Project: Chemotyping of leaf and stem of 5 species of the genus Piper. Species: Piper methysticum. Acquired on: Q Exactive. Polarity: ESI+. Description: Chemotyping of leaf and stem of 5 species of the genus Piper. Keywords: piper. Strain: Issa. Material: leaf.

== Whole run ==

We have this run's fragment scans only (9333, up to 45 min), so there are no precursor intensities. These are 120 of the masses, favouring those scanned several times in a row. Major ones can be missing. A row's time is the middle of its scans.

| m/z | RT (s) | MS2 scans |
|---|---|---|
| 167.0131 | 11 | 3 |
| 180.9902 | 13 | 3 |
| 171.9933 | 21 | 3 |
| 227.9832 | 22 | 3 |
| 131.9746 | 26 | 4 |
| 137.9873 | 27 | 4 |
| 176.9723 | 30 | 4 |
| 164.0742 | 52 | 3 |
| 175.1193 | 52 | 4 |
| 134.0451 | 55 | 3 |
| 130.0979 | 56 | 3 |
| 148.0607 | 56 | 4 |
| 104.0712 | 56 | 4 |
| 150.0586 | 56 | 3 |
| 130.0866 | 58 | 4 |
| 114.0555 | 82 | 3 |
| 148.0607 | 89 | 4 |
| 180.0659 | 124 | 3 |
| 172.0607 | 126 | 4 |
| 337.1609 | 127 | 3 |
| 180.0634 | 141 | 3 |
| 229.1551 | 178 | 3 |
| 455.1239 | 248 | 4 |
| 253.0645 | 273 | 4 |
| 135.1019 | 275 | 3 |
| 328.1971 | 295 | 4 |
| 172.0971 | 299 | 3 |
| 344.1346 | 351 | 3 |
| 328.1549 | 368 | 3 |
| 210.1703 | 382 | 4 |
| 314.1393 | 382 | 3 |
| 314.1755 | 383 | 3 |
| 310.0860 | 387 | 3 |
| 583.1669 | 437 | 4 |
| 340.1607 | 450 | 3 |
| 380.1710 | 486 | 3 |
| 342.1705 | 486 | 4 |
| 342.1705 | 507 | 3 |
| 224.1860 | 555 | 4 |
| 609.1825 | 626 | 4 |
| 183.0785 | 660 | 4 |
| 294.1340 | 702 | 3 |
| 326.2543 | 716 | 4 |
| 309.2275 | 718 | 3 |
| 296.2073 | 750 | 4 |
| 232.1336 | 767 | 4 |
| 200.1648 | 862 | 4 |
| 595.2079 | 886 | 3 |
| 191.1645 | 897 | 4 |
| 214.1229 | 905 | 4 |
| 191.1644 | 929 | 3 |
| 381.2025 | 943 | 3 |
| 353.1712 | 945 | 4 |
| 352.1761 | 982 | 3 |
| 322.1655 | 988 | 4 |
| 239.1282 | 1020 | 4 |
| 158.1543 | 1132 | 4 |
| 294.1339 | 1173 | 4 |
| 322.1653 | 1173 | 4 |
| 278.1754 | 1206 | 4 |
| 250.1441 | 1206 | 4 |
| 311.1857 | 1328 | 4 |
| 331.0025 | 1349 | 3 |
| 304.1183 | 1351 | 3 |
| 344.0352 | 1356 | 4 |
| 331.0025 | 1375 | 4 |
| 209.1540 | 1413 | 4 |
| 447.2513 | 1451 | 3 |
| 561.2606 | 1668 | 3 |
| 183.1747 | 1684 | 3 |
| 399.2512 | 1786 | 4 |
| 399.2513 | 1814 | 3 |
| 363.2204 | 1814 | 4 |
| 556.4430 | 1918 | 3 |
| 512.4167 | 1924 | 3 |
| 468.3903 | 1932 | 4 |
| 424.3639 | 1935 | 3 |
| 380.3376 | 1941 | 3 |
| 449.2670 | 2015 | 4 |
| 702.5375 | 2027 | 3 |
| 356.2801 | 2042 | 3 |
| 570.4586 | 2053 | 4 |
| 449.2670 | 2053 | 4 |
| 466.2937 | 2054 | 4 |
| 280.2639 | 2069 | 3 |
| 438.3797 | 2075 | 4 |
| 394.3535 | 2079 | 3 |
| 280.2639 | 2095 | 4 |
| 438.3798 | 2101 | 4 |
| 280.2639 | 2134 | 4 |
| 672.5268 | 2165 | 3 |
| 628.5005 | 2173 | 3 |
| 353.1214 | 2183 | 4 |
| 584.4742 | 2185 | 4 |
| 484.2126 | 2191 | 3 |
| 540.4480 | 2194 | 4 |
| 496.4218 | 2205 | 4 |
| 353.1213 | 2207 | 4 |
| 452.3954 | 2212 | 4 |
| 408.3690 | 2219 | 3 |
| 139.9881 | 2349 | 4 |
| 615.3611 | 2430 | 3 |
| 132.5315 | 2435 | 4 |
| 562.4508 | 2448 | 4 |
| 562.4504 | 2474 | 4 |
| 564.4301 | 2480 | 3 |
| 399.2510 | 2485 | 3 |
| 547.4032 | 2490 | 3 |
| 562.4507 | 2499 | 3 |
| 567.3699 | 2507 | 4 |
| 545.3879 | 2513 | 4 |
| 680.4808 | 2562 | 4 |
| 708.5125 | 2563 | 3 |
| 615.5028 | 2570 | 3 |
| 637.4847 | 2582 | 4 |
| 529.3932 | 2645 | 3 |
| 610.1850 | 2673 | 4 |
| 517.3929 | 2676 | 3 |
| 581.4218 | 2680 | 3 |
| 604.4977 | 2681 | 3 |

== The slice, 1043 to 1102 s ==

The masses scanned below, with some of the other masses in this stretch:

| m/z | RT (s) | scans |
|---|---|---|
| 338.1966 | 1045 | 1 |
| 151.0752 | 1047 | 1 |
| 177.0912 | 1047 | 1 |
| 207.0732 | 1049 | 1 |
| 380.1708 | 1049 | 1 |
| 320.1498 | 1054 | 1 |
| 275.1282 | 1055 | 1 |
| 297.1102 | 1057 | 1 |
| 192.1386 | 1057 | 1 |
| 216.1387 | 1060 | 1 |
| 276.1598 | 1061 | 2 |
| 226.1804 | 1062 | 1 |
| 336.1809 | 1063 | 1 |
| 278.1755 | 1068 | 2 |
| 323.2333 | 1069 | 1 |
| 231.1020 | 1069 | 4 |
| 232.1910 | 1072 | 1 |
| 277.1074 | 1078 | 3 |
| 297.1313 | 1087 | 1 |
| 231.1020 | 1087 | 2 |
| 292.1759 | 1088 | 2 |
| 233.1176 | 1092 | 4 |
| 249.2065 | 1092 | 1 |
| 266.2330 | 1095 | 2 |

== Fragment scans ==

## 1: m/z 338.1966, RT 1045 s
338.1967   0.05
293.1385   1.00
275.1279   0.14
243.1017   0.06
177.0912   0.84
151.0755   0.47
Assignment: The ion is C18H28NO5+. (p = 0.97).
Annotated peaks: m/z 151.0755 C9H11O2+; m/z 177.0912 C11H13O2+; m/z 243.1017 C15H15O3+; m/z 275.1279 C16H19O4+; m/z 293.1385 C16H21O5+ (loss of C2H7N); m/z 338.1967 precursor

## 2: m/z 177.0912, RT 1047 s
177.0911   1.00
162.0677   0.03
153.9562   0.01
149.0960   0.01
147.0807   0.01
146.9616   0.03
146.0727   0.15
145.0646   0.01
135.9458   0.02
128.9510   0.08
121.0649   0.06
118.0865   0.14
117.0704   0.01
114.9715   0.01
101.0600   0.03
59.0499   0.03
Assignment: Ion formula probably C11H13O2+. (p = 0.88).
Candidates, with the chance of each: 0.10 3,4-dimethoxycinnamyl alcohol, COc1ccc(C=CCO)cc1OC as [M+H-H2O]+; 0.07 6-methoxy-2-methyl-2H-chromene, COc1ccc2c(c1)C=CC(C)O2 as [M+H]+; 0.83 other
Annotated peaks: m/z 59.0499 C3H7O+; m/z 101.0600 C5H9O2+ (loss of C6H4); m/z 117.0704 C9H9+ (loss of C2H4O2); m/z 121.0649 C8H9O+ (loss of C3H4O); m/z 145.0646 C10H9O+ (loss of CH4O); m/z 146.0727 C10H10O+•; m/z 147.0807 C10H11O+ (loss of CH2O); m/z 149.0960 C10H13O+ (loss of CO); m/z 162.0677 C10H10O2+•; m/z 177.0911 precursor

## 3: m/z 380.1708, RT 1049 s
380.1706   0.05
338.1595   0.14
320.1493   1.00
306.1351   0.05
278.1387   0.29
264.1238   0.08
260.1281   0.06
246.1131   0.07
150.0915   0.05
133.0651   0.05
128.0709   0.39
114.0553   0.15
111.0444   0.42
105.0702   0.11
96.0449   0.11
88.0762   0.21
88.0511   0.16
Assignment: Ion formula probably C19H26NO7+. (p = 0.90). Class: Carboxylic acids and derivatives.
Annotated peaks: m/z 88.0762 C4H10NO+; m/z 96.0449 C5H6NO+; m/z 105.0702 C8H9+; m/z 111.0444 C6H7O2+; m/z 114.0553 C5H8NO2+; m/z 128.0709 C6H10NO2+; m/z 133.0651 C9H9O+; m/z 150.0915 C9H12NO+; m/z 246.1131 C14H16NO3+; m/z 260.1281 C15H18NO3+; m/z 264.1238 C14H18NO4+; m/z 278.1387 C15H20NO4+; m/z 320.1493 C17H22NO5+ (loss of C2H4O2); m/z 338.1595 C17H24NO6+ (loss of C2H2O); m/z 380.1706 precursor

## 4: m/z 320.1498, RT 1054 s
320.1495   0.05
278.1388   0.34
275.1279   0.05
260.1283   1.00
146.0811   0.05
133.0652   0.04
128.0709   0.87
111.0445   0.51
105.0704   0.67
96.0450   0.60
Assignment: The ion is C17H22NO5+. (p = 0.99).
Annotated peaks: m/z 96.0450 C5H6NO+; m/z 105.0704 C8H9+; m/z 111.0445 C6H7O2+; m/z 128.0709 C6H10NO2+; m/z 133.0652 C9H9O+; m/z 146.0811 C6H12NO3+; m/z 260.1283 C15H18NO3+ (loss of C2H4O2); m/z 275.1279 C16H19O4+ (loss of CH3NO); m/z 278.1388 C15H20NO4+ (loss of C2H2O); m/z 320.1495 precursor

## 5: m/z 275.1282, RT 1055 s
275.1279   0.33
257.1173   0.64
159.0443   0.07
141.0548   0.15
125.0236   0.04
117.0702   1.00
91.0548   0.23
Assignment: Likely formula C16H18O4 ([M+H]+, ion C16H19O4+). (p = 1.00). Class: Pyrans.
Candidates for C16H18O4 [M+H]+, with the chance of each: 0.45 6-(2-hydroxy-4-phenylbutyl)-4-methoxypyran-2-one, COc1cc(CC(O)CCc2ccccc2)oc(=O)c1; 0.03 O=c1cc(O)oc(CC(O)CCCc2ccccc2)c1 (in silico); 0.52 other
Annotated peaks: m/z 91.0548 C7H7+; m/z 117.0702 C9H9+; m/z 125.0236 C6H5O3+; m/z 141.0548 C7H9O3+; m/z 159.0443 C10H7O2+; m/z 257.1173 C16H17O3+ (loss of H2O); m/z 275.1279 precursor

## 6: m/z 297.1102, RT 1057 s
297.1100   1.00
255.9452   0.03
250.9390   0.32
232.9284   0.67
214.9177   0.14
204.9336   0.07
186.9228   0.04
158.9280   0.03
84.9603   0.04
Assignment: Comes out with scan 5, and the two masses fit one molecule, C16H18O4, as [M+H]+ there and [M+Na]+ here. That would make the ion C16H18NaO4+.

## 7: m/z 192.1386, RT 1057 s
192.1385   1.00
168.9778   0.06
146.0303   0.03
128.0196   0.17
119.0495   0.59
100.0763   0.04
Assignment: The ion is C12H18NO+. (p = 1.00). Class: Benzene and substituted derivatives.
Annotated peaks: m/z 100.0763 C5H10NO+ (loss of C7H8); m/z 119.0495 C8H7O+ (loss of C4H11N); m/z 192.1385 precursor

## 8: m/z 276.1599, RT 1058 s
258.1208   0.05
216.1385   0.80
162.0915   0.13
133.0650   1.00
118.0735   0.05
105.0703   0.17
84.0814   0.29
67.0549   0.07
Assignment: The ion is C16H22NO3+. (p = 0.99).
Annotated peaks: m/z 67.0549 C5H7+; m/z 84.0814 C5H10N+; m/z 105.0703 C8H9+; m/z 133.0650 C9H9O+; m/z 162.0915 C10H12NO+; m/z 216.1385 C14H18NO+ (loss of C2H4O2)

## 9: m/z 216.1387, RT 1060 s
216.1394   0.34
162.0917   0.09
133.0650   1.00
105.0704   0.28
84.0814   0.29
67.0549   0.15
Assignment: Likely formula C14H17NO ([M+H]+, ion C14H18NO+). (p = 0.86).
Annotated peaks: m/z 67.0549 C5H7+; m/z 84.0814 C5H10N+; m/z 105.0704 C8H9+; m/z 133.0650 C9H9O+ (loss of C5H9N); m/z 162.0917 C10H12NO+ (loss of C4H6); m/z 216.1394 precursor

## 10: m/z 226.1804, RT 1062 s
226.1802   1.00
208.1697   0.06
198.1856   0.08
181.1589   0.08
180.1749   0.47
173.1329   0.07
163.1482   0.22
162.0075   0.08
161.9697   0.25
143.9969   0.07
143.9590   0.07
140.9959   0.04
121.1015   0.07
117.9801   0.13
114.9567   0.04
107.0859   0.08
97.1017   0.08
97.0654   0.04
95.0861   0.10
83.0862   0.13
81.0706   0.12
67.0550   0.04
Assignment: The ion is C13H24NO2+. (p = 1.00).
Candidates, with the chance of each: 0.09 13-amino-13-oxotridecanoic acid, NC(=O)CCCCCCCCCCCC(=O)O as [M+H-H2O]+ (in silico); 0.05 azacyclotetradecane-2,14-dione, O=C1CCCCCCCCCCCC(=O)N1 as [M+H]+; 0.86 other
Annotated peaks: m/z 67.0550 C5H7+; m/z 81.0706 C6H9+; m/z 83.0862 C6H11+; m/z 95.0861 C7H11+; m/z 97.0654 C6H9O+; m/z 97.1017 C7H13+; m/z 107.0859 C8H11+; m/z 121.1015 C9H13+; m/z 163.1482 C12H19+ (loss of CH5NO2); m/z 173.1329 C13H17+ (loss of 2 H2O + NH3); m/z 180.1749 C12H22N+ (loss of CH2O2); m/z 181.1589 C12H21O+ (loss of CH3NO); m/z 198.1856 C12H24NO+ (loss of CO); m/z 208.1697 C13H22NO+ (loss of H2O); m/z 226.1802 precursor

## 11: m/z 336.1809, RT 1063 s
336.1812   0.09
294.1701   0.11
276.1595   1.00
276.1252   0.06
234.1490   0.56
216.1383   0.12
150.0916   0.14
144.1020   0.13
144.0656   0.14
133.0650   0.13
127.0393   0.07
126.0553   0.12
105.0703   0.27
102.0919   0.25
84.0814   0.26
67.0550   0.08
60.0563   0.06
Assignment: Likely formula C18H25NO5 ([M+H]+, ion C18H26NO5+). (p = 0.79).
Annotated peaks: m/z 67.0550 C5H7+; m/z 84.0814 C5H10N+; m/z 102.0919 C5H12NO+; m/z 105.0703 C8H9+; m/z 126.0553 C6H8NO2+; m/z 127.0393 C6H7O3+; m/z 133.0650 C9H9O+; m/z 144.0656 C6H10NO3+; m/z 144.1020 C7H14NO2+; m/z 150.0916 C9H12NO+; m/z 216.1383 C14H18NO+; m/z 234.1490 C14H20NO2+; m/z 276.1595 C16H22NO3+ (loss of C2H4O2); m/z 294.1701 C16H24NO4+ (loss of C2H2O); m/z 336.1812 precursor

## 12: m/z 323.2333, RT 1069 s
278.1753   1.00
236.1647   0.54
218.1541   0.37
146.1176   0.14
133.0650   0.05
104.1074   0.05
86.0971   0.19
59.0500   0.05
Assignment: Level 4: C18H30N2O3 | [M+H]+.
Annotated peaks: m/z 59.0500 C3H7O+; m/z 86.0971 C5H12N+; m/z 104.1074 C5H14NO+; m/z 133.0650 C9H9O+; m/z 146.1176 C7H16NO2+; m/z 218.1541 C14H20NO+; m/z 236.1647 C14H22NO2+ (loss of C4H9NO); m/z 278.1753 C16H24NO3+ (loss of C2H7N)

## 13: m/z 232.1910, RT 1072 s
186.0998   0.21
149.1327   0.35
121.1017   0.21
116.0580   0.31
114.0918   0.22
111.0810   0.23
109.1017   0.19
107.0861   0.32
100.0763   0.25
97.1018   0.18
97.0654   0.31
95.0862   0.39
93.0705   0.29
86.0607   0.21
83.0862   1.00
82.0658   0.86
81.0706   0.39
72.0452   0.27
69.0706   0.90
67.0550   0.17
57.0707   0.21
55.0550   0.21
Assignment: The ion is C12H26NO3+. (p = 0.99).
Annotated peaks: m/z 55.0550 C4H7+; m/z 57.0707 C4H9+; m/z 67.0550 C5H7+; m/z 69.0706 C5H9+; m/z 72.0452 C3H6NO+; m/z 81.0706 C6H9+; m/z 82.0658 C5H8N+; m/z 83.0862 C6H11+; m/z 86.0607 C4H8NO+; m/z 93.0705 C7H9+; m/z 95.0862 C7H11+; m/z 97.0654 C6H9O+; m/z 97.1018 C7H13+; m/z 100.0763 C5H10NO+; m/z 107.0861 C8H11+; m/z 109.1017 C8H13+; m/z 111.0810 C7H11O+; m/z 114.0918 C6H12NO+; m/z 121.1017 C9H13+; m/z 149.1327 C11H17+

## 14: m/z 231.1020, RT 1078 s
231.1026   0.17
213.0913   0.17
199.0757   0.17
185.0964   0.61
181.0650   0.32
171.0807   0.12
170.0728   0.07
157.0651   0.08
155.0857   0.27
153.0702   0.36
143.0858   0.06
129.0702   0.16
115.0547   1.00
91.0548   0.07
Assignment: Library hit: Kawain; C14H14O3; [M+H]+; COC1=CC(=O)OC(C=Cc2ccccc2)C1. Compound class: Phenylpropanoids and polyketides > Kavalactones.
Annotated peaks: m/z 91.0548 C7H7+ benzyl/tropylium; m/z 115.0547 C9H7+; m/z 129.0702 C10H9+; m/z 143.0858 C11H11+ (loss of C3H4O3); m/z 153.0702 C12H9+ (loss of C2H6O3); m/z 155.0857 C12H11+ (loss of C2H4O3); m/z 157.0651 C11H9O+ (loss of C3H6O2); m/z 171.0807 C12H11O+ (loss of C2H4O2); m/z 181.0650 C13H9O+; m/z 185.0964 C13H13O+ (loss of CH2O2); m/z 199.0757 C13H11O2+ (loss of CH4O); m/z 213.0913 C14H13O2+ (loss of H2O); m/z 231.1026 precursor

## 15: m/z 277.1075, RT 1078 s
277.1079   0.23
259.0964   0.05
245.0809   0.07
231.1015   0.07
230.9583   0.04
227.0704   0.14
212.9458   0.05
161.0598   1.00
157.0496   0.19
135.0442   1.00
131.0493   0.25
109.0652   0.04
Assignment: [M+H]+, C15H16O5, c1c(CCC2CC(OC)=CC(=O)O2)ccc2c1OCO2, 7,8-dihydromethysticin [level 2]. Compound class: Kavalactones.
Annotated peaks: m/z 109.0652 C7H9O+; m/z 131.0493 C9H7O+; m/z 135.0442 C8H7O2+ methylenedioxybenzyl or methoxybenzoyl; m/z 161.0598 C10H9O2+; m/z 227.0704 C14H11O3+; m/z 231.1015 C14H15O3+ (loss of CH2O2); m/z 245.0809 C14H13O4+ (loss of CH4O); m/z 259.0964 C15H15O4+ (loss of H2O); m/z 277.1079 precursor

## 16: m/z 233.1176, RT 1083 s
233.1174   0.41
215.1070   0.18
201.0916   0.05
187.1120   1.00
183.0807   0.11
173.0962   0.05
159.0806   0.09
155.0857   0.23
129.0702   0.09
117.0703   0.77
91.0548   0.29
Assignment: Putatively Dihydrokavain (C14H16O3, [M+H]+): COC1=CC(=O)OC(CCc2ccccc2)C1. Compound class: Phenylpropanoids and polyketides > Kavalactones.
Annotated peaks: m/z 91.0548 C7H7+ benzyl/tropylium; m/z 117.0703 C9H9+; m/z 129.0702 C10H9+; m/z 155.0857 C12H11+ (loss of C2H6O3); m/z 159.0806 C11H11O+ (loss of C3H6O2); m/z 173.0962 C12H13O+ (loss of C2H4O2); m/z 183.0807 C13H11O+; m/z 187.1120 C13H15O+ (loss of CH2O2); m/z 201.0916 C13H13O2+ (loss of CH4O); m/z 215.1070 C14H15O2+ (loss of H2O); m/z 233.1174 precursor

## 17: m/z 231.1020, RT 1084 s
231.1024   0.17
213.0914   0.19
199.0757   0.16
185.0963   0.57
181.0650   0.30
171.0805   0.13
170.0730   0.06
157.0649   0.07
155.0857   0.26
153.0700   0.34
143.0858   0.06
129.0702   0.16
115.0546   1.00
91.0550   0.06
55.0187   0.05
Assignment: Putatively Kawain (C14H14O3, [M+H]+): COC1=CC(=O)OC(C=Cc2ccccc2)C1. Belongs to Phenylpropanoids and polyketides / Kavalactones.
Annotated peaks: m/z 55.0187 C3H3O+; m/z 91.0550 C7H7+ benzyl/tropylium; m/z 115.0546 C9H7+; m/z 129.0702 C10H9+; m/z 143.0858 C11H11+ (loss of C3H4O3); m/z 153.0700 C12H9+ (loss of C2H6O3); m/z 155.0857 C12H11+ (loss of C2H4O3); m/z 157.0649 C11H9O+ (loss of C3H6O2); m/z 171.0805 C12H11O+ (loss of C2H4O2); m/z 181.0650 C13H9O+; m/z 185.0963 C13H13O+ (loss of CH2O2); m/z 199.0757 C13H11O2+ (loss of CH4O); m/z 213.0914 C14H13O2+ (loss of H2O); m/z 231.1024 precursor

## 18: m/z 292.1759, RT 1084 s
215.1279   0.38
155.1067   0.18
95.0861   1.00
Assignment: Likely formula C13H22O6 ([M+NH4]+, ion C13H26NO6+). (p = 1.00). Class: Carboxylic acids and derivatives.
Annotated peaks: m/z 95.0861 C7H11+; m/z 155.1067 C9H15O2+; m/z 215.1279 C11H19O4+ (loss of C2H7NO2)

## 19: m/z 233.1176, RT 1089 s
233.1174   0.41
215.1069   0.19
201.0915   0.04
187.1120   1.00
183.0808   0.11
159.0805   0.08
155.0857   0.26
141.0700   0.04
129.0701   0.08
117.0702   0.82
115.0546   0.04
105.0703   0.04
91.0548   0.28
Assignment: [M+H]+, C14H16O3, COC1=CC(=O)OC(CCc2ccccc2)C1, Dihydrokavain [level 2]. (Phenylpropanoids and polyketides > Kavalactones).
Annotated peaks: m/z 91.0548 C7H7+ benzyl/tropylium; m/z 105.0703 C8H9+; m/z 115.0546 C9H7+; m/z 117.0702 C9H9+; m/z 129.0701 C10H9+; m/z 141.0700 C11H9+ (loss of C3H8O3); m/z 155.0857 C12H11+ (loss of C2H6O3); m/z 159.0805 C11H11O+ (loss of C3H6O2); m/z 183.0808 C13H11O+; m/z 187.1120 C13H15O+ (loss of CH2O2); m/z 201.0915 C13H13O2+ (loss of CH4O); m/z 215.1069 C14H15O2+ (loss of H2O); m/z 233.1174 precursor

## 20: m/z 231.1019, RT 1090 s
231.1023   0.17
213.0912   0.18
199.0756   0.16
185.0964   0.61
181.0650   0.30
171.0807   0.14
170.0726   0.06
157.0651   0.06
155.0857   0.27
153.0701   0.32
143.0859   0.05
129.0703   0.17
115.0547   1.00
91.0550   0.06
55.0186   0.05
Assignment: Neutral formula C14H14O3 ([M+H]+); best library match Kawain, SMILES c1cccc(C=CC2CC(OC)=CC(=O)O2)c1. (Kavalactones).
Annotated peaks: m/z 55.0186 C3H3O+; m/z 91.0550 C7H7+ benzyl/tropylium; m/z 115.0547 C9H7+; m/z 129.0703 C10H9+; m/z 143.0859 C11H11+ (loss of C3H4O3); m/z 153.0701 C12H9+ (loss of C2H6O3); m/z 155.0857 C12H11+ (loss of C2H4O3); m/z 157.0651 C11H9O+ (loss of C3H6O2); m/z 171.0807 C12H11O+ (loss of C2H4O2); m/z 181.0650 C13H9O+; m/z 185.0964 C13H13O+ (loss of CH2O2); m/z 199.0756 C13H11O2+ (loss of CH4O); m/z 213.0912 C14H13O2+ (loss of H2O); m/z 231.1023 precursor

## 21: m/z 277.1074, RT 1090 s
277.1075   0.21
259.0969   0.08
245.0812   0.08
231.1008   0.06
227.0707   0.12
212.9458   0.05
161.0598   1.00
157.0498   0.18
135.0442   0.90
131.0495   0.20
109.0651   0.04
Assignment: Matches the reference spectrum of 7,8-dihydromethysticin. Formula C15H16O5, ion [M+H]+, structure COC1=CC(=O)OC(CCc2ccc3c(c2)OCO3)C1. Belongs to Phenylpropanoids and polyketides > Kavalactones.
Annotated peaks: m/z 109.0651 C7H9O+; m/z 131.0495 C9H7O+; m/z 135.0442 C8H7O2+ methylenedioxybenzyl or methoxybenzoyl; m/z 161.0598 C10H9O2+; m/z 227.0707 C14H11O3+; m/z 245.0812 C14H13O4+ (loss of CH4O); m/z 259.0969 C15H15O4+ (loss of H2O); m/z 277.1075 precursor

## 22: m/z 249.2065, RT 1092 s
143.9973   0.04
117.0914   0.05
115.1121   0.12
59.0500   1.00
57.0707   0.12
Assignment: The ion is C13H29O4+. (p = 1.00). Class: Organooxygen compounds.
Annotated peaks: m/z 57.0707 C4H9+; m/z 59.0500 C3H7O+; m/z 115.1121 C7H15O+; m/z 117.0914 C6H13O2+

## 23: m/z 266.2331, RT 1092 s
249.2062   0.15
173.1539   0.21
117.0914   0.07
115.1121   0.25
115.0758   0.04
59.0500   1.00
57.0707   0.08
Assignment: Tentatively Tri(propylene glycol) butyl ether, CCCCOCC(C)OCC(C)OCC(C)O or a related isomer (C13H28O4, [M+NH4]+). (p = 0.56). Class: Organooxygen compounds.
Candidates for C13H28O4 [M+NH4]+, with the chance of each: 0.37 Tri(propylene glycol) butyl ether, CCCCOCC(C)OCC(C)OCC(C)O; 0.14 3-[3-(3-butoxypropoxy)propoxy]propan-1-ol, CCCCOCCCOCCCOCCCO; 0.49 other
Annotated peaks: m/z 57.0707 C4H9+; m/z 59.0500 C3H7O+; m/z 115.0758 C6H11O2+; m/z 115.1121 C7H15O+; m/z 117.0914 C6H13O2+; m/z 173.1539 C10H21O2+; m/z 249.2062 C13H29O4+ (loss of NH3)

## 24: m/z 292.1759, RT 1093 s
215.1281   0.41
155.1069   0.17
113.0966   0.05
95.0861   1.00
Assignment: Likely formula C13H22O6 ([M+NH4]+, ion C13H26NO6+). (p = 1.00). Class: Carboxylic acids and derivatives.
Annotated peaks: m/z 95.0861 C7H11+; m/z 113.0966 C7H13O+; m/z 155.1069 C9H15O2+; m/z 215.1281 C11H19O4+ (loss of C2H7NO2)

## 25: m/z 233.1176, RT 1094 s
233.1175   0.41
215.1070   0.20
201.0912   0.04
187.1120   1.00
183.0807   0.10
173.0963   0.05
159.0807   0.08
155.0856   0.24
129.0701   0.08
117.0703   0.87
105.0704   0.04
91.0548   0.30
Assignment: Putatively Dihydrokavain (C14H16O3, [M+H]+): COC1=CC(=O)OC(CCc2ccccc2)C1. Belongs to Kavalactones.
Annotated peaks: m/z 91.0548 C7H7+ benzyl/tropylium; m/z 105.0704 C8H9+; m/z 117.0703 C9H9+; m/z 129.0701 C10H9+; m/z 155.0856 C12H11+ (loss of C2H6O3); m/z 159.0807 C11H11O+ (loss of C3H6O2); m/z 173.0963 C12H13O+ (loss of C2H4O2); m/z 183.0807 C13H11O+; m/z 187.1120 C13H15O+ (loss of CH2O2); m/z 201.0912 C13H13O2+ (loss of CH4O); m/z 215.1070 C14H15O2+ (loss of H2O); m/z 233.1175 precursor

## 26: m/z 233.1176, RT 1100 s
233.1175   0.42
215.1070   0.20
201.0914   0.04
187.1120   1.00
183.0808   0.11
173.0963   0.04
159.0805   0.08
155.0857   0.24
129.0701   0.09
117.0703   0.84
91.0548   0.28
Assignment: Putatively Dihydrokavain (C14H16O3, [M+H]+): COC1=CC(=O)OC(CCc2ccccc2)C1. Belongs to Phenylpropanoids and polyketides / Kavalactones.
Annotated peaks: m/z 91.0548 C7H7+ benzyl/tropylium; m/z 117.0703 C9H9+; m/z 129.0701 C10H9+; m/z 155.0857 C12H11+ (loss of C2H6O3); m/z 159.0805 C11H11O+ (loss of C3H6O2); m/z 173.0963 C12H13O+ (loss of C2H4O2); m/z 183.0808 C13H11O+; m/z 187.1120 C13H15O+ (loss of CH2O2); m/z 201.0914 C13H13O2+ (loss of CH4O); m/z 215.1070 C14H15O2+ (loss of H2O); m/z 233.1175 precursor

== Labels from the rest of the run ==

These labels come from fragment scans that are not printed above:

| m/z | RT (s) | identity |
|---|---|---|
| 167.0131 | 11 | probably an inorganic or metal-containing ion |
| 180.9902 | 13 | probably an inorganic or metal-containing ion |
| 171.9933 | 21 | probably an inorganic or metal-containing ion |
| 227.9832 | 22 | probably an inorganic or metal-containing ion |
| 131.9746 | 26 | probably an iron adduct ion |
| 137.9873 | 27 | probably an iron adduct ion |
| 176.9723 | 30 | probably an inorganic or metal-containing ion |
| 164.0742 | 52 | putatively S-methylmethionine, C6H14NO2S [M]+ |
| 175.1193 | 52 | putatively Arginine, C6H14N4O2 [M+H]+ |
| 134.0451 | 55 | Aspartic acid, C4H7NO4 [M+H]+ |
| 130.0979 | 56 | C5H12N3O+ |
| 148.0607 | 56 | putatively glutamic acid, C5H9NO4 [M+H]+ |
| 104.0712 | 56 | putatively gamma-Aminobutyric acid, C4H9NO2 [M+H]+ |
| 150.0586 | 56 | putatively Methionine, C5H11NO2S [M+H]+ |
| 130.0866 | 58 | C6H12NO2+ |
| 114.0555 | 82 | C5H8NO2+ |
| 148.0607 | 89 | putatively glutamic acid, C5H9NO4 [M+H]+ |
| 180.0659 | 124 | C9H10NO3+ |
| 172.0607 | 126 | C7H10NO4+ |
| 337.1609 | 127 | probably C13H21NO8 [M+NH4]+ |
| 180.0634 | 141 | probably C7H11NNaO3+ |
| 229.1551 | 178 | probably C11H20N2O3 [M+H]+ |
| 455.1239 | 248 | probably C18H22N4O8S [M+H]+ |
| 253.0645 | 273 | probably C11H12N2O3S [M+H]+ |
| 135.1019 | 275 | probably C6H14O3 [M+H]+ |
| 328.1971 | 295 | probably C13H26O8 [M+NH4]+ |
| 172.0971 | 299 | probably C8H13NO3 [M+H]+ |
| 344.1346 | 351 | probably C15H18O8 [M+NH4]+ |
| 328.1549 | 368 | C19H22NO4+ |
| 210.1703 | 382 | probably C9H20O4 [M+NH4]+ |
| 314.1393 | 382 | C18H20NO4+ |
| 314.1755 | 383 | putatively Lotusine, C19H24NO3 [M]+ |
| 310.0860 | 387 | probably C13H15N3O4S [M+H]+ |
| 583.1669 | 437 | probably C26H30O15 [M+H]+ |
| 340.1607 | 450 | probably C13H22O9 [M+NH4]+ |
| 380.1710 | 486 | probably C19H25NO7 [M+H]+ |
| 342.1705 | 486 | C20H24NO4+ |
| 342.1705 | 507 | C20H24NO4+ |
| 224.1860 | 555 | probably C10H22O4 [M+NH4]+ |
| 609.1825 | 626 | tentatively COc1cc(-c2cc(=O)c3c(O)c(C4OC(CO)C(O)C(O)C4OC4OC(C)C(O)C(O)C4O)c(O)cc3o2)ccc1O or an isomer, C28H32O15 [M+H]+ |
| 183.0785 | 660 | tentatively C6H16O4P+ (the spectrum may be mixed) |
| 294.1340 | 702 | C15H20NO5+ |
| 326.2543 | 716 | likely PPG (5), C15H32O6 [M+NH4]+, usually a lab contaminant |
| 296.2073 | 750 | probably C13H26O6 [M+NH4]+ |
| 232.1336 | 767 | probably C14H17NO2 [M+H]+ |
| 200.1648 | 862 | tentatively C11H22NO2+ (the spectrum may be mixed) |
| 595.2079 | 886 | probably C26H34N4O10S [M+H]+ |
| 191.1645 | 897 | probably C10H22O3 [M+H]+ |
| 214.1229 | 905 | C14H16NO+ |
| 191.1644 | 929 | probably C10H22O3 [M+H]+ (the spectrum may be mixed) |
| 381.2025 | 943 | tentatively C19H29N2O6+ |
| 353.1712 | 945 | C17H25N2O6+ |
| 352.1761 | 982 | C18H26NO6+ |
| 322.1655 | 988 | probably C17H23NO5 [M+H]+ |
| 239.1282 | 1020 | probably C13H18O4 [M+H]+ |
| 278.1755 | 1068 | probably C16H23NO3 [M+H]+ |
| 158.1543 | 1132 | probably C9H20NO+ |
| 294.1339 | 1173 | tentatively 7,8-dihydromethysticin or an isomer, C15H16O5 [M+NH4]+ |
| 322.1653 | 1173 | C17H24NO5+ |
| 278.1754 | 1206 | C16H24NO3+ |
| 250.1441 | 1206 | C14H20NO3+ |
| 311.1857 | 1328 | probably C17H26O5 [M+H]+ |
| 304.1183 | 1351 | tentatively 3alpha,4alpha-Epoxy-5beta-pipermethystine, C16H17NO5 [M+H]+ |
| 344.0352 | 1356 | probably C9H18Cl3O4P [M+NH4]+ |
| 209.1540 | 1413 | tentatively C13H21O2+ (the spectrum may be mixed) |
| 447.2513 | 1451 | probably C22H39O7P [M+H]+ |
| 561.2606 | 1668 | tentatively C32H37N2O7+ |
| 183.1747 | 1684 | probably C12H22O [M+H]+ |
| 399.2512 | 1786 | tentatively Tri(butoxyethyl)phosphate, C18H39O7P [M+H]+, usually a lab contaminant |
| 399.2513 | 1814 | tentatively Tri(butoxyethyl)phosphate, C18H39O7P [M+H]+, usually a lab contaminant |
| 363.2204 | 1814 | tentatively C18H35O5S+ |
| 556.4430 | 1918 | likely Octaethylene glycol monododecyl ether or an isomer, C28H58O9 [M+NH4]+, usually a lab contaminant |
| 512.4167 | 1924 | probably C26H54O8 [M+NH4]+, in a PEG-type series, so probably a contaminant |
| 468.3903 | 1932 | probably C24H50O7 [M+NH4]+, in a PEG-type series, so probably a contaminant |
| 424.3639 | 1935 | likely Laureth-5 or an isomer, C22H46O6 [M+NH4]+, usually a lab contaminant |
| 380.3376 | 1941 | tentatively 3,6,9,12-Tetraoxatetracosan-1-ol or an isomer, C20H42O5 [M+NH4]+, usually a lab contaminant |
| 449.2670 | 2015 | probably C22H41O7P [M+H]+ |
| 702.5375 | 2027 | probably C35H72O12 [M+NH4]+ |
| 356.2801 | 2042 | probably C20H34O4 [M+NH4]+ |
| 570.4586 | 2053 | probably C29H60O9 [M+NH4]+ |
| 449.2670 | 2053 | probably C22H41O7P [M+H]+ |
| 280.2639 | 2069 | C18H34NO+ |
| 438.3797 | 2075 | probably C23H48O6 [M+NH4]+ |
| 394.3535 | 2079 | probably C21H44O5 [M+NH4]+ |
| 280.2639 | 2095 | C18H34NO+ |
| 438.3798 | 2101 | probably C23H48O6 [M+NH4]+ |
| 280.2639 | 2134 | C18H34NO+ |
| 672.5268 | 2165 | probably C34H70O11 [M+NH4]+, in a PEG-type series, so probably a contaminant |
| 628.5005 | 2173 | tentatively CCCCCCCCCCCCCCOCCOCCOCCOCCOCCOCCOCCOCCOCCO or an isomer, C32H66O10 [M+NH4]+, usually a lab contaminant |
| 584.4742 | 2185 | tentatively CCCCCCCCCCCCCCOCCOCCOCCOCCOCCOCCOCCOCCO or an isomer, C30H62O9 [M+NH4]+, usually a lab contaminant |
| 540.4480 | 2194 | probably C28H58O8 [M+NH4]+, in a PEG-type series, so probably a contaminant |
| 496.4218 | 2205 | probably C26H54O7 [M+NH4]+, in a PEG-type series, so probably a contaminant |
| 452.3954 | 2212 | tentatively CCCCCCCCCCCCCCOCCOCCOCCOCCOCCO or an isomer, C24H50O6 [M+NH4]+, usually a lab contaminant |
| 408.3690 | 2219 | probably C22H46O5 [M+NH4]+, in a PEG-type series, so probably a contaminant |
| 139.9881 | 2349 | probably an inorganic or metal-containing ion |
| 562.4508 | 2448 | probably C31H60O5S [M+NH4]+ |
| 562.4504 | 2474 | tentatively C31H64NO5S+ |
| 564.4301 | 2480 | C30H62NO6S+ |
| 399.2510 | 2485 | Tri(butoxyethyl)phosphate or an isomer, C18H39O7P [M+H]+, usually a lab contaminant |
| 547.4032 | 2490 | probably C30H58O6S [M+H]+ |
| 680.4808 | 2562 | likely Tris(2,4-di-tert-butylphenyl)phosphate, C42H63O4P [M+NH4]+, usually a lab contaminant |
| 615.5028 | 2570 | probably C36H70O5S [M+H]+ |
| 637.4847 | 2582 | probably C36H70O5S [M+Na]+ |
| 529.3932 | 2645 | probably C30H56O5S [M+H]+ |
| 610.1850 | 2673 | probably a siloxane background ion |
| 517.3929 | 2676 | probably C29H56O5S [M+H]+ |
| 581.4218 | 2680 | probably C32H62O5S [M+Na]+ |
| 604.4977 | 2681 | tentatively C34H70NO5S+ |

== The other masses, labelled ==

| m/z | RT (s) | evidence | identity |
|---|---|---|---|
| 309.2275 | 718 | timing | probably [M+H]+ of the molecule that gives 326.2543 (likely PPG (5)), usually a lab contaminant |
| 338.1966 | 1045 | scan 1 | C18H28NO5+ |
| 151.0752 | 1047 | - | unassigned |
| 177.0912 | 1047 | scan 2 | tentatively C11H13O2+ |
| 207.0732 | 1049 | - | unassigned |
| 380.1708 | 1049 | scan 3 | tentatively C19H26NO7+ |
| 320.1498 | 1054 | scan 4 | C17H22NO5+ |
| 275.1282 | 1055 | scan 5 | probably C16H18O4 [M+H]+ |
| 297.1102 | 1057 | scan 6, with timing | probably [M+Na]+ of the molecule that gives 275.1282 (C16H18O4) |
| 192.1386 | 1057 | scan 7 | C12H18NO+ |
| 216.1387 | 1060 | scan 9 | probably C14H17NO [M+H]+ |
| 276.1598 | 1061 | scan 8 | C16H22NO3+ |
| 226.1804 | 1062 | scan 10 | C13H24NO2+ |
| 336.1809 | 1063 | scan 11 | probably C18H25NO5 [M+H]+ |
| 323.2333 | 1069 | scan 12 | probably C18H30N2O3 [M+H]+ |
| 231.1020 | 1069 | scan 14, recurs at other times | putatively Kawain, C14H14O3 [M+H]+ (perhaps background, or a peak's tail) |
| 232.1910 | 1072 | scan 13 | C12H26NO3+ |
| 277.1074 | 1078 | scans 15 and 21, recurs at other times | putatively 7,8-dihydromethysticin, C15H16O5 [M+H]+ (perhaps background, or a peak's tail) |
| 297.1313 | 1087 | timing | probably [M+Na]+ of the molecule that gives 292.1759 (C13H22O6) |
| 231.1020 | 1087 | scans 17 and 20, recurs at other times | putatively Kawain, C14H14O3 [M+H]+ (perhaps background, or a peak's tail) |
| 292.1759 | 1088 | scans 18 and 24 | probably C13H22O6 [M+NH4]+ |
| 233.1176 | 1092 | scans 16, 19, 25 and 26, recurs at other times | putatively Dihydrokavain, C14H16O3 [M+H]+ (perhaps background, or a peak's tail) |
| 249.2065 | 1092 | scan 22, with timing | probably [M+H]+ of the molecule that gives 266.2330 (tentatively Tri(propylene glycol) butyl ether or an isomer), usually a lab contaminant |
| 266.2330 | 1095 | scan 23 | tentatively Tri(propylene glycol) butyl ether or an isomer, C13H28O4 [M+NH4]+, usually a lab contaminant |
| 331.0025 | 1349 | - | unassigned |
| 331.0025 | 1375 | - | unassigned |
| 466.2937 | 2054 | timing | probably [M+NH4]+ of the molecule that gives 449.2670 (C22H41O7P) |
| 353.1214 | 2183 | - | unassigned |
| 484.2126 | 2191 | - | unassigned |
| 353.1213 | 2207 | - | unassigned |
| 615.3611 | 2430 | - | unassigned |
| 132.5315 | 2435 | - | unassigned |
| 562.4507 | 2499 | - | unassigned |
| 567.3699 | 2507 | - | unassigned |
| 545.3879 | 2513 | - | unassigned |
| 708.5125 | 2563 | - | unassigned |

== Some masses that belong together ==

- At 716 s, 2 masses probably come from one molecule, likely PPG (5) (C15H32O6), usually a lab contaminant: 326.2543 [M+NH4]+ and 309.2275 [M+H]+.
- At 1055 s, 2 masses probably come from one molecule, C16H18O4: 275.1282 [M+H]+ and 297.1102 [M+Na]+.
- At 1088 s, 2 masses probably come from one molecule, C13H22O6: 292.1759 [M+NH4]+ and 297.1313 [M+Na]+.
- At 1095 s, 2 masses probably come from one molecule, tentatively Tri(propylene glycol) butyl ether or an isomer (C13H28O4), usually a lab contaminant: 266.2330 [M+NH4]+ and 249.2065 [M+H]+.
- At 2053 s, 2 masses probably come from one molecule, C22H41O7P: 449.2670 [M+H]+ and 466.2937 [M+NH4]+.